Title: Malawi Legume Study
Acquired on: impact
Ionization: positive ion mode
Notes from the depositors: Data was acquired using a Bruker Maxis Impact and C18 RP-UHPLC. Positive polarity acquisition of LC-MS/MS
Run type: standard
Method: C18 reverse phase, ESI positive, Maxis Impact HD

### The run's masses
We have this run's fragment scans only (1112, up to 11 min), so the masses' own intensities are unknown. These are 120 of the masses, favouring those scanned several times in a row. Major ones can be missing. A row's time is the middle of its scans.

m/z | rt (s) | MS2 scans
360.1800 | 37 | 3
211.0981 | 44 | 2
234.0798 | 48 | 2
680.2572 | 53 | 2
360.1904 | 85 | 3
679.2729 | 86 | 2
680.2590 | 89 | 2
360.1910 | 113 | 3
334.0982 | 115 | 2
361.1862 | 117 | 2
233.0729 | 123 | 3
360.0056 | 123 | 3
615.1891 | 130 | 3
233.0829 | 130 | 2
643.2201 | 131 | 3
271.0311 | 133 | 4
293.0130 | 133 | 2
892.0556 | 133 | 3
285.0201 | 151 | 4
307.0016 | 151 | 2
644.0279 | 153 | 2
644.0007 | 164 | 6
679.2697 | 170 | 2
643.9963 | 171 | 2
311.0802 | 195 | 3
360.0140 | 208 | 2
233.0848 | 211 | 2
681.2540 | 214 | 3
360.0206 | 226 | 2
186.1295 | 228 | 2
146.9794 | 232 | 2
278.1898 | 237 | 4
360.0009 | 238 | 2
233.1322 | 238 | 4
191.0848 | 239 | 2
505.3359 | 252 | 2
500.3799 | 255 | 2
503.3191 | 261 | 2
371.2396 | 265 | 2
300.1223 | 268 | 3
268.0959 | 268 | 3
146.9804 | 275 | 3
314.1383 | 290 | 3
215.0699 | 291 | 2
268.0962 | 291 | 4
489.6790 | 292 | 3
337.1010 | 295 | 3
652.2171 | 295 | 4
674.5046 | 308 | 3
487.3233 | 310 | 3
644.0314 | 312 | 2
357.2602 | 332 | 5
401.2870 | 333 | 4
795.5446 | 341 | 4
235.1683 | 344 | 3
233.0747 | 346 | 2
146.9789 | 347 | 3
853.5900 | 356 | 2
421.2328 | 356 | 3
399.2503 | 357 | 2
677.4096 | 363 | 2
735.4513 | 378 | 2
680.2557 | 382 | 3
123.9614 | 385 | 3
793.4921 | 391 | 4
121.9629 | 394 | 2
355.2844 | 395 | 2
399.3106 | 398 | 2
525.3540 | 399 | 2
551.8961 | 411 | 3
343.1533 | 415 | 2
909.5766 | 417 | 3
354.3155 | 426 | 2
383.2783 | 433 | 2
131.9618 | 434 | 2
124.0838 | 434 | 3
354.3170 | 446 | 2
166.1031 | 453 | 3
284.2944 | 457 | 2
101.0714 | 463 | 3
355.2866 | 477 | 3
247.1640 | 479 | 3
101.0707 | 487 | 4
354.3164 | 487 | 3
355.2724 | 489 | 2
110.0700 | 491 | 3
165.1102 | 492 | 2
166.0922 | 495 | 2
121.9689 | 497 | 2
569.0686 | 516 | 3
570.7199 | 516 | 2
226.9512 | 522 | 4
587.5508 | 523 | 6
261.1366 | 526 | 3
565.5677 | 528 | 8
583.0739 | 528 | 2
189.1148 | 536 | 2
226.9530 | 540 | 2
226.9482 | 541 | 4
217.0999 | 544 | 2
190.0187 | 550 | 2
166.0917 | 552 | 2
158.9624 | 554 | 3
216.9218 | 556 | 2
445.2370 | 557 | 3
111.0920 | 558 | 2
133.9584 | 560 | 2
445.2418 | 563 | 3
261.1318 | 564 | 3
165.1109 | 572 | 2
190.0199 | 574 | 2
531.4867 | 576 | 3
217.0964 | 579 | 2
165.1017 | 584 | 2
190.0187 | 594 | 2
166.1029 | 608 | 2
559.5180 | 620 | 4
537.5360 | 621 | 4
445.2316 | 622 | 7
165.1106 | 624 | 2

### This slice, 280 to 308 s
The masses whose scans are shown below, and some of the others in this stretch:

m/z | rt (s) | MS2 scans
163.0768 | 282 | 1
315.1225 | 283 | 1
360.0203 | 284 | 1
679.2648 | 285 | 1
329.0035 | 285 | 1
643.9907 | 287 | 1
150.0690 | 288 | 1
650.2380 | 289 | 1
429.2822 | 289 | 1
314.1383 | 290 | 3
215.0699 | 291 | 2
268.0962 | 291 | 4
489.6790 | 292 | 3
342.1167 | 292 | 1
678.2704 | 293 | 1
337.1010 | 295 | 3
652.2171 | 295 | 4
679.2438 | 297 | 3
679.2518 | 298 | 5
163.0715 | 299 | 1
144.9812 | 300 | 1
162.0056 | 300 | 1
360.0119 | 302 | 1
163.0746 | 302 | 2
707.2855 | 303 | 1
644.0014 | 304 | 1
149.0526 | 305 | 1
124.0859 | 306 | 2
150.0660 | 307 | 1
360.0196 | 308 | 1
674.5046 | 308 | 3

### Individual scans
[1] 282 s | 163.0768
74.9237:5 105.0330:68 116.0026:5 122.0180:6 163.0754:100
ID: Ion formula probably C10H11O2+.
Peak formulas, by exact mass:
- 105.0330: C7H5O+ (C3H6O lost)
- 163.0754: precursor
Candidates for C10H10O2 [M+H]+, with the chance of each:
- Allyl benzoate, C=CCOC(=O)c1ccccc1: 0.28
- not listed: 0.72

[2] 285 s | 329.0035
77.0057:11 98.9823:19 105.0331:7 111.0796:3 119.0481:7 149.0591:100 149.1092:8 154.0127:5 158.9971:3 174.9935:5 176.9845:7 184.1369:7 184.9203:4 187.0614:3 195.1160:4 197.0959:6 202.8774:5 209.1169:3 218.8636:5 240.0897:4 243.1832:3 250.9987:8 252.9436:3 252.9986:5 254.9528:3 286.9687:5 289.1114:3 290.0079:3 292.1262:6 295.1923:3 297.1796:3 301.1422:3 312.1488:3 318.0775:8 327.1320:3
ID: [M+K]+ of C10H14N2O4S2; best candidate, uncertain: sultiame, NS(=O)(=O)c1ccc(N2CCCCS2(=O)=O)cc1. This scan alone may not settle the call.
Peak formulas, by exact mass:
- 77.0057: C2H5OS+
- 105.0331: C7H5O+
- 119.0481: C8H7O+
- 149.0591: C9H9O2+
- 154.0127: C6H4NO4+
- 174.9935: C3H8KN2O2S+
Candidates for C10H14N2O4S2 [M+K]+, with the chance of each:
- sultiame, NS(=O)(=O)c1ccc(N2CCCCS2(=O)=O)cc1: 0.56
- not listed: 0.44

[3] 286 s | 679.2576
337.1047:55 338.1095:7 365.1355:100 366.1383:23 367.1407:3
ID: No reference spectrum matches. Candidate ion formulas, none certain: C33H43O15+ 0.39.

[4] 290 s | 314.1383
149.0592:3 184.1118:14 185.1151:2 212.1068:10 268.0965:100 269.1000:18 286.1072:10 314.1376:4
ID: Likely Coumarin 314, CCOC(=O)c1cc2cc3c4c(c2oc1=O)CCCN4CCC3 (C18H19NO4, [M+H]+). Likely class: Coumarins and derivatives.
Peak formulas, by exact mass:
- 184.1118: C13H14N+
- 212.1068: C14H14NO+
- 268.0965: C16H14NO3+ (C2H6O lost)
- 286.1072: C16H16NO4+ (C2H4 lost)
- 314.1376: precursor
Candidates for C18H19NO4 [M+H]+, with the chance of each:
- Coumarin 314, CCOC(=O)c1cc2cc3c4c(c2oc1=O)CCCN4CCC3: 0.89
- not listed: 0.11

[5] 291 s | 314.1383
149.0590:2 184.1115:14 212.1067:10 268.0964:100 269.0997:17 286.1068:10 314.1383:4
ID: Likely Coumarin 314, CCOC(=O)c1cc2cc3c4c(c2oc1=O)CCCN4CCC3 (C18H19NO4, [M+H]+). Likely class: Coumarins and derivatives.
Peak formulas, by exact mass:
- 184.1115: C13H14N+
- 212.1067: C14H14NO+
- 268.0964: C16H14NO3+ (C2H6O lost)
- 286.1068: C16H16NO4+ (C2H4 lost)
- 314.1383: precursor
Candidates for C18H19NO4 [M+H]+, with the chance of each:
- Coumarin 314, CCOC(=O)c1cc2cc3c4c(c2oc1=O)CCCN4CCC3: 0.89
- not listed: 0.11

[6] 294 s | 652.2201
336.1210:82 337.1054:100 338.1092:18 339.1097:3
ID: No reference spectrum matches. Candidate ion formulas, none certain: C37H34NO10+ 0.11.

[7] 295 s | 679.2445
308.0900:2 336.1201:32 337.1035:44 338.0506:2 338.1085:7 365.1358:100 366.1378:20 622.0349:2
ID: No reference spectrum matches. Candidate ion formulas, none certain: C29H43O18+ 0.47.

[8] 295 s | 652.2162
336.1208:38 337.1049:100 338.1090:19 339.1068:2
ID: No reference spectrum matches. Candidate ion formulas, none certain: C30H39NO13P+ 0.11.

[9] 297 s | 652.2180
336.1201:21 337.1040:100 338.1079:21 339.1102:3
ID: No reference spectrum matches. Candidate ion formulas, none certain: C37H34NO10+ 0.14.

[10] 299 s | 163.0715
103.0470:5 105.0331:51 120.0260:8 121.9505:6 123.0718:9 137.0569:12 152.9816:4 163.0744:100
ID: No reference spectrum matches. No formula scored well.

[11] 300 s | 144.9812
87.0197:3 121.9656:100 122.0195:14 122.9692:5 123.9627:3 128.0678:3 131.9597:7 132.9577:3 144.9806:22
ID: Reads as inorganic or metal-containing ion.

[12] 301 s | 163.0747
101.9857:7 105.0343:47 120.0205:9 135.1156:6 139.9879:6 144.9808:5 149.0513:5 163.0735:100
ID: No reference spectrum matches. Candidate ion formulas, none certain: C10H11O2+ 0.71.

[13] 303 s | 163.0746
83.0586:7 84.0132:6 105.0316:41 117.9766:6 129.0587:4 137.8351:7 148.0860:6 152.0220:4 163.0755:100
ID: Ion formula probably C10H11O2+. This scan alone may not settle the call.

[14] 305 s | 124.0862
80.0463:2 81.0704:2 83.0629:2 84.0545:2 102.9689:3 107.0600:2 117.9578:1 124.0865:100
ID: Ion formula probably C6H10N3+. This scan alone may not settle the call.

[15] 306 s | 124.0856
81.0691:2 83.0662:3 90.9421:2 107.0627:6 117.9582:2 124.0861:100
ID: Ion formula probably C4H11N3Na+. This scan alone may not settle the call.

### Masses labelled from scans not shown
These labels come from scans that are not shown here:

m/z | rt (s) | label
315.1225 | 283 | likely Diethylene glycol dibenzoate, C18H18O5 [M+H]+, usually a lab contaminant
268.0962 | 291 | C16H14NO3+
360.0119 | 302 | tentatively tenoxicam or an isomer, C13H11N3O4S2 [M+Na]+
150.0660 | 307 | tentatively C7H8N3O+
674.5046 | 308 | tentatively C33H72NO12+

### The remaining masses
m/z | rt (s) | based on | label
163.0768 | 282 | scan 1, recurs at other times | tentatively C10H11O2+ (perhaps background, or a peak's tail)
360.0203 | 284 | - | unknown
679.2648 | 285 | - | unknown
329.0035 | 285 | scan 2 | tentatively sultiame, C10H14N2O4S2 [M+K]+
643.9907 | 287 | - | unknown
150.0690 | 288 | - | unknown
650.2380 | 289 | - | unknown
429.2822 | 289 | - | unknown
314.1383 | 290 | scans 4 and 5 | likely Coumarin 314, C18H19NO4 [M+H]+, usually a lab contaminant
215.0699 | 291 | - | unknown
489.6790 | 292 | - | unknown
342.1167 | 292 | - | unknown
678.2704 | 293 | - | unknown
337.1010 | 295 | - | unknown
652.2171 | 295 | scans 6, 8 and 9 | unknown
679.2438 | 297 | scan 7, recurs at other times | unknown (perhaps background, or a peak's tail)
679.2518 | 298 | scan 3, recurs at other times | unknown (perhaps background, or a peak's tail)
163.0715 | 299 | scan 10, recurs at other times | unknown (perhaps background, or a peak's tail)
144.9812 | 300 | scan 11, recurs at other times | probably an inorganic or metal-containing ion (perhaps background, or a peak's tail)
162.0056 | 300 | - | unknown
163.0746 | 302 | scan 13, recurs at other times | tentatively C10H11O2+ (perhaps background, or a peak's tail)
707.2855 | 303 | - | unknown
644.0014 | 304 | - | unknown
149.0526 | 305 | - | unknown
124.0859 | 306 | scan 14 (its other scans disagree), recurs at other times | tentatively C6H10N3+ (perhaps background, or a peak's tail)
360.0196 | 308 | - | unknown